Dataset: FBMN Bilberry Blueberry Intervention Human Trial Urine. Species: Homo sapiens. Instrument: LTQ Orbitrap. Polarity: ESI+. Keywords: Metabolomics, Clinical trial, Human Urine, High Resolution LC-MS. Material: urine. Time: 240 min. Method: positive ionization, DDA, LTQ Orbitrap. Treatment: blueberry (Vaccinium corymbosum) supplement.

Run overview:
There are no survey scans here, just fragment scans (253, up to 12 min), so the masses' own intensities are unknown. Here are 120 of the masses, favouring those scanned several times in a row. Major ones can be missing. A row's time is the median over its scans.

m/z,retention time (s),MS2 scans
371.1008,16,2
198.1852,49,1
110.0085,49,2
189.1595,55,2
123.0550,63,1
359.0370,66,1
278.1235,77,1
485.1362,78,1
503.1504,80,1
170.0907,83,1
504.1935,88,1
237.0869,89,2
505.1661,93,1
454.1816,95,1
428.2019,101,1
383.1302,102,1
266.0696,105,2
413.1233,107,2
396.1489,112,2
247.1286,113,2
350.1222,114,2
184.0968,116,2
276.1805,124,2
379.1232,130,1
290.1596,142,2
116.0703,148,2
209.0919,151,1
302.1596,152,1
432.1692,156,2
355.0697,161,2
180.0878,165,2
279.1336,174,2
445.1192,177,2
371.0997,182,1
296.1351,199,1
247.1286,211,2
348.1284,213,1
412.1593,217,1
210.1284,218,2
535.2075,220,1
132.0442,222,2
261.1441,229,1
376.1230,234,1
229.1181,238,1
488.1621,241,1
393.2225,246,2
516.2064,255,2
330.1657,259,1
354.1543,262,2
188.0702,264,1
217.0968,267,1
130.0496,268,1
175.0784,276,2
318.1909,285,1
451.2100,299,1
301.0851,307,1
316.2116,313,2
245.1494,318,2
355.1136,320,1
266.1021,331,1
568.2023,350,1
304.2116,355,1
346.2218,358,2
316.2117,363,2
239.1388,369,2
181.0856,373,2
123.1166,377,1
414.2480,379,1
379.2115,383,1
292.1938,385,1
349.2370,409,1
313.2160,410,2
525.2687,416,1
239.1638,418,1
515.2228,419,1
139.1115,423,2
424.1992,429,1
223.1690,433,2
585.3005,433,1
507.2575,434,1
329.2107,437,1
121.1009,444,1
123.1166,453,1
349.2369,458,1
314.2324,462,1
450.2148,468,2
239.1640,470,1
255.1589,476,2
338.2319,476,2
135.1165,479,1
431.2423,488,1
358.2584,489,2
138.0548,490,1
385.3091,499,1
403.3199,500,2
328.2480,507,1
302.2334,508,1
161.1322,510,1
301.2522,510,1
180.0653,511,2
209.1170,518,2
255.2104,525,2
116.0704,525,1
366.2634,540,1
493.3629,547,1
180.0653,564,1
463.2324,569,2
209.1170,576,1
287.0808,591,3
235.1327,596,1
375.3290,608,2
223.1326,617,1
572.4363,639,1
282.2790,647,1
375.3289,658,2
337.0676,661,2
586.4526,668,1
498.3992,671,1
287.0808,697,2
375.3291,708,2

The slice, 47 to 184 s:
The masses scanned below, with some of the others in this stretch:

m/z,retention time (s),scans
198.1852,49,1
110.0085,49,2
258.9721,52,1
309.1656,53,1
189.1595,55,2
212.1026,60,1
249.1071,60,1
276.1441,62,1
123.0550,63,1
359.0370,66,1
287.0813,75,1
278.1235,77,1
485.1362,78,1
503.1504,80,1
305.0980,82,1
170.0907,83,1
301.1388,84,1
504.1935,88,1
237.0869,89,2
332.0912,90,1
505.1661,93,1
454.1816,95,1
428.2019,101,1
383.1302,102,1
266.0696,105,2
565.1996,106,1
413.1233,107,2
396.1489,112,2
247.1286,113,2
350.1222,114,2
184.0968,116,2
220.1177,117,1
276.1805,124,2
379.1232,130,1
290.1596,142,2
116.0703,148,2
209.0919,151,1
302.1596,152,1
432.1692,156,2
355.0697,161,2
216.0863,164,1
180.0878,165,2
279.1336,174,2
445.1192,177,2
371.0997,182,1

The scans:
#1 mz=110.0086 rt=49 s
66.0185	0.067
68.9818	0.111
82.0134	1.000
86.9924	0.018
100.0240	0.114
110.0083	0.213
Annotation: Likely magnesium adduct ion: MgC3H4NO2+.

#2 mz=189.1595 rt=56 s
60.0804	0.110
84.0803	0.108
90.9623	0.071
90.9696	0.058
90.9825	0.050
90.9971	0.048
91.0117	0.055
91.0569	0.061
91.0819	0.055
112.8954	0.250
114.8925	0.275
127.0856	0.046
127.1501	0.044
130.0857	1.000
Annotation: The ion is C9H21N2O2+. Class: Carboxylic acids and derivatives. This scan alone may not settle the call.
Assigned peaks:
130.0857 C6H12NO2+
127.0856 C6H11N2O+
84.0803 C5H10N+
60.0804 C3H10N+
Possible structures for C9H20N2O2 [M]+ (probability):
Nepsilon,nepsilon,nepsilon-trimethyllysine, C[N+](C)(C)CCCCC(N)C(=O)[O-], p=39%
not listed, p=61%

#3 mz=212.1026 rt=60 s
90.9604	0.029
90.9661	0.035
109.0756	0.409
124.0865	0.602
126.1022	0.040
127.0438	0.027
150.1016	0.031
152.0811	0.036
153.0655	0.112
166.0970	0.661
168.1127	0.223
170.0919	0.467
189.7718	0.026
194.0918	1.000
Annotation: Likely formula C9H13N3O3 ([M+H]+, ion C9H14N3O3+). Class: Carboxylic acids and derivatives.
Assigned peaks:
194.0918 C9H12N3O2+
170.0919 C7H12N3O2+
168.1127 C8H14N3O+
166.0970 C8H12N3O+
153.0655 C7H9N2O2+
126.1022 C6H12N3+
124.0865 C6H10N3+
109.0756 C6H9N2+
Possible structures for C9H13N3O3 [M+H]+ (probability):
N-Acetyl-1-methyl-histidine, CC(=O)NC(Cc1cn(C)cn1)C(=O)O, p=22%
N-Acetyl-3-methylhistidine, CC(=O)NC(Cc1cncn1C)C(=O)O, p=15%
not listed, p=63%

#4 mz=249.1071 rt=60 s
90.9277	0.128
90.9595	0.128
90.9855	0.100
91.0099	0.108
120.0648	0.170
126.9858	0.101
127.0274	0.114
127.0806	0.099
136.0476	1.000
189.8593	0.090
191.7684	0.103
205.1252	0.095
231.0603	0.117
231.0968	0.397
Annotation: Neutral losses: H2O to 231.0968, C5H7NO3 to 120.0648.

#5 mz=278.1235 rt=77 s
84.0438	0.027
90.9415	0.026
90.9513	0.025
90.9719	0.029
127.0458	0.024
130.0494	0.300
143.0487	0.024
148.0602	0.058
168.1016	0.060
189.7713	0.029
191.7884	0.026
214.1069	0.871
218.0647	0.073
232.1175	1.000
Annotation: Likely formula C11H19NO7 ([M+H]+, ion C11H20NO7+). Class: Carboxylic acids and derivatives.
Assigned peaks:
232.1175 C10H18NO5+
218.0647 C8H12NO6+
214.1069 C10H16NO4+
168.1016 C9H14NO2+
148.0602 C5H10NO4+
130.0494 C5H8NO3+

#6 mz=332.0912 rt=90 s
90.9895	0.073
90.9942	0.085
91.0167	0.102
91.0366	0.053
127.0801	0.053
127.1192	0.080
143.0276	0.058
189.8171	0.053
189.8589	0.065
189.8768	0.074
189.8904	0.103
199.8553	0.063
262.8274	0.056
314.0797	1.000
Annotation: Formula candidates: C20H14NO4+ 0.76. Neutral losses: H2O to 314.0797.

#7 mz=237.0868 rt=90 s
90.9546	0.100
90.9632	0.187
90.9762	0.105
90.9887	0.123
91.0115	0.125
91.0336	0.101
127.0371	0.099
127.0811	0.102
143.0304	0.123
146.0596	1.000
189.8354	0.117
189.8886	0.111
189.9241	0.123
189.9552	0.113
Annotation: Best ion formula, uncertain: C11H13N2O4+. Much of the strong signal is not assigned to this ion.

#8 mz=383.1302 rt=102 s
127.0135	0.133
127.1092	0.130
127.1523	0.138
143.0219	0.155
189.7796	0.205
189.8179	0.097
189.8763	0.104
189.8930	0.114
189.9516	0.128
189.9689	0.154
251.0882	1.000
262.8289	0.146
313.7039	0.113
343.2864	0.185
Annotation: Best ion formula, uncertain: C16H24NaO9+. Much of the strong signal is not assigned to this ion.

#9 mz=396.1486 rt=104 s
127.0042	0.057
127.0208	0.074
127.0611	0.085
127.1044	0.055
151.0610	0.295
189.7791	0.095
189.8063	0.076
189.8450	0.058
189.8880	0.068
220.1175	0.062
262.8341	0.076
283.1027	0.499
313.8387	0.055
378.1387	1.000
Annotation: Neutral losses: H2O to 378.1387.

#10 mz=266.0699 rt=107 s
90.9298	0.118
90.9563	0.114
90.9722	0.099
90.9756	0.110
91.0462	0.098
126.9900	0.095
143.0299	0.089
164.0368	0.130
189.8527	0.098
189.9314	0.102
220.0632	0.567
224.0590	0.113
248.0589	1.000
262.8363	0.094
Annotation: Best ion formula, uncertain: C9H16NO6S+. This scan alone may not settle the call.
Assigned peaks:
248.0589 C9H14NO5S+
224.0590 C7H14NO5S+
220.0632 C8H14NO4S+
164.0368 C5H10NO3S+

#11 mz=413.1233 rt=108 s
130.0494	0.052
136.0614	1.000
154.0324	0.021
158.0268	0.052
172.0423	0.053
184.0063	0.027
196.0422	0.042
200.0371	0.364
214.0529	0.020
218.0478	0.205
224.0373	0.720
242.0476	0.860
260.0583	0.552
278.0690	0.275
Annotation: Likely formula C15H20N6O6S ([M+H]+, ion C15H21N6O6S+). Class: 5'-deoxyribonucleosides.
Assigned peaks:
260.0583 C10H14NO5S+
242.0476 C10H12NO4S+
224.0373 C10H10NO3S+
218.0478 C8H12NO4S+
200.0371 C8H10NO3S+
196.0422 C9H10NO2S+
172.0423 C7H10NO2S+
158.0268 C6H8NO2S+
136.0614 C5H6N5+
130.0494 C5H8NO3+
Possible structures for C15H20N6O6S [M+H]+ (probability):
CC(=O)NC(CSCC1OC(n2cnc3c(N)ncnc32)C(O)C1O)C(=O)O (in silico), p=19%
not listed, p=81%

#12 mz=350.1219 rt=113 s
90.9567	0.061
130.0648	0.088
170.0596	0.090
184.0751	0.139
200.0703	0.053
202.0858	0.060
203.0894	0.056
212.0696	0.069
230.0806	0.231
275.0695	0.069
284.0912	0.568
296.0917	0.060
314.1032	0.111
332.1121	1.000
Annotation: Best ion formula, uncertain: C17H20NO7+. This scan alone may not settle the call.
Assigned peaks:
332.1121 C17H18NO6+
296.0917 C17H14NO4+
284.0912 C16H14NO4+
230.0806 C13H12NO3+
212.0696 C13H10NO2+
202.0858 C12H12NO2+
200.0703 C12H10NO2+
184.0751 C12H10NO+
170.0596 C11H8NO+
130.0648 C9H8N+

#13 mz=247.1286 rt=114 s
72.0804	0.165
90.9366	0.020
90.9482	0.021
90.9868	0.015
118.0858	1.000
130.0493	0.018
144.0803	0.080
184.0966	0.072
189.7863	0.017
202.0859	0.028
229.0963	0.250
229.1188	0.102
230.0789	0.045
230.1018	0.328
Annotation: [M+H]+ of C10H18N2O5; best candidate, uncertain: gamma-glutamylvaline, CC(C)C(NC(=O)CCC(N)C(=O)O)C(=O)O. Class: Carboxylic acids and derivatives.
Assigned peaks:
230.1018 C10H16NO5+
184.0966 C9H14NO3+
118.0858 C5H12NO2+
72.0804 C4H10N+
Possible structures for C10H18N2O5 [M+H]+ (probability):
gamma-glutamylvaline, CC(C)C(NC(=O)CCC(N)C(=O)O)C(=O)O, p=51%
2-amino-5-[[(1S)-1-carboxybutyl]amino]-5-oxopentanoic acid, CCCC(NC(=O)CCC(N)C(=O)O)C(=O)O, p=8%
not listed, p=41%

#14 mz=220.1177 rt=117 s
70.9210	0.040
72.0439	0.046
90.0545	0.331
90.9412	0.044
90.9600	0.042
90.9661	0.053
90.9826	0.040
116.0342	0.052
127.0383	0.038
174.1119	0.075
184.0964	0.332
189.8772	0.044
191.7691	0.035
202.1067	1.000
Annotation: [M+H]+ of C9H17NO5; best candidate, uncertain: pantothenic acid, CC(C)(CO)C(O)C(=O)NCCC(=O)O.
Assigned peaks:
202.1067 C9H16NO4+
184.0964 C9H14NO3+
174.1119 C8H16NO3+
116.0342 C4H6NO3+
90.0545 C3H8NO2+
72.0439 C3H6NO+
Possible structures for C9H17NO5 [M+H]+ (probability):
pantothenic acid, CC(C)(CO)C(O)C(=O)NCCC(=O)O, p=56%
Hyacinthacine c4, CC1C(O)C(O)C2C(O)C(O)C(CO)N12, p=6%
not listed, p=38%

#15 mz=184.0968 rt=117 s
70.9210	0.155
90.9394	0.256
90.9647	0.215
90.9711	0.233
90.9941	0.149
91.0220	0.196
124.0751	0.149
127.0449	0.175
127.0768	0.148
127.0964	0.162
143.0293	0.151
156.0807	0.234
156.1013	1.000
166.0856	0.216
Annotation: Likely formula C9H13NO3 ([M+H]+, ion C9H14NO3+). Much of the strong signal is not assigned to this ion.

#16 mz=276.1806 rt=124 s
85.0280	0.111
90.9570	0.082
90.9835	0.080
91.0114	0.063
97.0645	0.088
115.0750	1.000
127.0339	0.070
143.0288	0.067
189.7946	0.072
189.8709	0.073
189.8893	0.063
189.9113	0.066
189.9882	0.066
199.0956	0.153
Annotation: The ion is C13H26NO5+. Class: Fatty Acyls.
Assigned peaks:
199.0956 C10H15O4+
115.0750 C6H11O2+
97.0645 C6H9O+
85.0280 C4H5O2+

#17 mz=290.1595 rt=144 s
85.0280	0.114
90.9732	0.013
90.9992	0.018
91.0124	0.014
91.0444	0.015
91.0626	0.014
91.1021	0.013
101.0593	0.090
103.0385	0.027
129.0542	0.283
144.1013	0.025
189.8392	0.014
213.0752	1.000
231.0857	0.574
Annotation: The ion is C13H24NO6+. Class: Fatty Acyls.
Assigned peaks:
231.0857 C10H15O6+
213.0752 C10H13O5+
129.0542 C6H9O3+
101.0593 C5H9O2+
85.0280 C4H5O2+

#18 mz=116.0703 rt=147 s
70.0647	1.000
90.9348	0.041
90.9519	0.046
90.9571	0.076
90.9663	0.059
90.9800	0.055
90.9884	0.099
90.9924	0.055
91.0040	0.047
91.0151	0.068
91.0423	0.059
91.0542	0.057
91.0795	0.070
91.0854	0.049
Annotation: [M+H]+ of C5H9NO2; best candidate, uncertain: Proline, O=C(O)C1CCCN1. Class: Carboxylic acids and derivatives.
Assigned peaks:
70.0647 C4H8N+
Possible structures for C5H9NO2 [M+H]+ (probability):
Proline, O=C(O)C1CCCN1, p=56%
Allylglycine, C=CCC(N)C(=O)O, p=5%
1-Aminocyclobutanecarboxylic acid, NC1(C(=O)O)CCC1, p=3%
not listed, p=36%

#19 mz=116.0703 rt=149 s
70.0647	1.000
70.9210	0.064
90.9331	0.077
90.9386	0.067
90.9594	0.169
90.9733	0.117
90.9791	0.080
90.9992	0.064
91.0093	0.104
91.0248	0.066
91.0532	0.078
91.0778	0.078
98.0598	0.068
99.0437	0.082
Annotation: The ion is C5H10NO2+. Class: Carboxylic acids and derivatives.
Assigned peaks:
99.0437 C5H7O2+
98.0598 C5H8NO+
70.0647 C4H8N+

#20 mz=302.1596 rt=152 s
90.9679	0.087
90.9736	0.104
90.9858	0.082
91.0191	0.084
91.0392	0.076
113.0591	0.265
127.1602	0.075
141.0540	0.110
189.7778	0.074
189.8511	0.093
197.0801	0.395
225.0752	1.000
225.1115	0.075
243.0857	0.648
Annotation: The ion is C14H24NO6+.
Assigned peaks:
243.0857 C11H15O6+
225.1115 C12H17O4+
225.0752 C11H13O5+
197.0801 C10H13O4+
141.0540 C7H9O3+
113.0591 C6H9O2+
91.0392 C3H7O3+

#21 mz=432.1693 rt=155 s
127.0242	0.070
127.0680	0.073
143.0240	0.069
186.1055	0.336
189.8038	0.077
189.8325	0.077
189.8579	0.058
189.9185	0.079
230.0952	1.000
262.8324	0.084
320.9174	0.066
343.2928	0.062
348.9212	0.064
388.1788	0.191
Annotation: Best ion formula, uncertain: C20H26N5O4S+.
Assigned peaks:
388.1788 C19H26N5O2S+
186.1055 C8H16N3S+

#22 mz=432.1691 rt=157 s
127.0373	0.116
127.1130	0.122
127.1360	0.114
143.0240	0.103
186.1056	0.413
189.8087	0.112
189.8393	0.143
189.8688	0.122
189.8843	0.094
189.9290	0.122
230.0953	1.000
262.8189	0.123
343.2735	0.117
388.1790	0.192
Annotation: Neutral losses: CO2 to 388.1790.

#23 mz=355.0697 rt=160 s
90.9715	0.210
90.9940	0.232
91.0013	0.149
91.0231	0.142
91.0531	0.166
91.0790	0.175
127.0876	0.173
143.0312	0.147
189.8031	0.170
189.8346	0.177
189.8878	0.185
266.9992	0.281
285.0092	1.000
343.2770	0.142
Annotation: Likely siloxane background ion. This scan alone may not settle the call.

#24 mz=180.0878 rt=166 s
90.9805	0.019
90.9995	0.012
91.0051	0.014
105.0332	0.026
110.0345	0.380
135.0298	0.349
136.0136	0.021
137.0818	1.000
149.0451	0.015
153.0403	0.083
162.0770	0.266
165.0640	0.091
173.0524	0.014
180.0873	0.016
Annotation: [M+H]+ of C7H9N5O; best candidate, uncertain: CN(C)c1nc2nc[nH]c2c(=O)[nH]1.
Assigned peaks:
180.0873 C7H10N5O+ precursor
162.0770 C7H8N5+
137.0818 C6H9N4+
135.0298 C5H3N4O+
110.0345 C4H4N3O+
Possible structures for C7H9N5O [M+H]+ (probability):
CN(C)c1nc2nc[nH]c2c(=O)[nH]1, p=63%
6-(dimethylamino)-3,7-dihydropurin-2-one, CN(C)c1nc(=O)[nH]c2nc[nH]c12, p=4%
not listed, p=33%

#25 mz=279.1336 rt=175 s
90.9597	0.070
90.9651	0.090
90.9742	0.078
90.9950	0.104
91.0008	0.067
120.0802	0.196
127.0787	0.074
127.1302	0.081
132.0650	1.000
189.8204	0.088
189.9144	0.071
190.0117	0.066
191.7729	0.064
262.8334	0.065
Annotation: Likely formula C14H18N2O4 ([M+H]+, ion C14H19N2O4+).
Assigned peaks:
132.0650 C5H10NO3+
120.0802 C8H10N+
Possible structures for C14H18N2O4 [M+H]+ (probability):
NC(Cc1ccccc1)C(=O)N1CC(O)CC1C(=O)O, p=45%
alpha-ribazole, Cc1cc2ncn(C3OC(CO)C(O)C3O)c2cc1C, p=11%
not listed, p=44%

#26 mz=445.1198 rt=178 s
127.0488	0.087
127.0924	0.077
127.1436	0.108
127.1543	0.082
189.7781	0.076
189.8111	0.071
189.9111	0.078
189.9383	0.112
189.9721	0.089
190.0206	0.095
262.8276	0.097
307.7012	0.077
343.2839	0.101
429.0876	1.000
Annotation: Likely siloxane background ion. This scan alone may not settle the call.

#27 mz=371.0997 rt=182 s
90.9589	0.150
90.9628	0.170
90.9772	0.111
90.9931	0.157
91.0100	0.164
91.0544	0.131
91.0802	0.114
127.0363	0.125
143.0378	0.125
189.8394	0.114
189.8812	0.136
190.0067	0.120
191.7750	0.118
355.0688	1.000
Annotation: Unknown.

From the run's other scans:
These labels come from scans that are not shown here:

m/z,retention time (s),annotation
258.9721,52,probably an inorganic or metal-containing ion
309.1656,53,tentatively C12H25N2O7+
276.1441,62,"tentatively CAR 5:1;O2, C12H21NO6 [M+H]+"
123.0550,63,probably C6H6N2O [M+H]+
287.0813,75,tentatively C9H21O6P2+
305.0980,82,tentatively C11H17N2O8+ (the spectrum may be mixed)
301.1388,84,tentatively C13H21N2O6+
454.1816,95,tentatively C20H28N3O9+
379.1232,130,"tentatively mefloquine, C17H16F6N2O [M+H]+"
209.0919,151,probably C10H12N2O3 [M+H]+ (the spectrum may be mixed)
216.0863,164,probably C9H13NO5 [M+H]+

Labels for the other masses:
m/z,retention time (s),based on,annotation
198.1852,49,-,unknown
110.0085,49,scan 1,probably a magnesium adduct ion
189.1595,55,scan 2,probably C9H21N2O2+
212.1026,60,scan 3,probably C9H13N3O3 [M+H]+
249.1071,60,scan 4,unknown
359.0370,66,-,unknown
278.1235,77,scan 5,probably C11H19NO7 [M+H]+
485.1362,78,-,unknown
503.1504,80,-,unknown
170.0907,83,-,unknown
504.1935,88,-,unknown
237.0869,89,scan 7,tentatively C11H13N2O4+ (the spectrum may be mixed)
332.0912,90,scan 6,unknown
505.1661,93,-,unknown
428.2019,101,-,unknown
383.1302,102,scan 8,tentatively C16H24NaO9+ (the spectrum may be mixed)
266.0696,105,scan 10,tentatively C9H16NO6S+
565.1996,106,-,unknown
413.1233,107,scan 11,probably C15H20N6O6S [M+H]+
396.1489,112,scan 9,unknown
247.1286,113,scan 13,"tentatively gamma-glutamylvaline, C10H18N2O5 [M+H]+"
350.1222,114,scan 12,tentatively C17H20NO7+
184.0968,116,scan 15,probably C9H13NO3 [M+H]+ (the spectrum may be mixed)
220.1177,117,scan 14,"tentatively pantothenic acid, C9H17NO5 [M+H]+"
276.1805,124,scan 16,C13H26NO5+
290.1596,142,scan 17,C13H24NO6+
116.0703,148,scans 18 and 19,"tentatively Proline, C5H9NO2 [M+H]+"
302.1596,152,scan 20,C14H24NO6+
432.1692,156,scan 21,tentatively C20H26N5O4S+
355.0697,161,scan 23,probably a siloxane background ion
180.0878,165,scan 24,"tentatively CN(C)c1nc2nc[nH]c2c(=O)[nH]1, C7H9N5O [M+H]+"
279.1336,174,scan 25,probably C14H18N2O4 [M+H]+
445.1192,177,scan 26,probably a siloxane background ion
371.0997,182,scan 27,unknown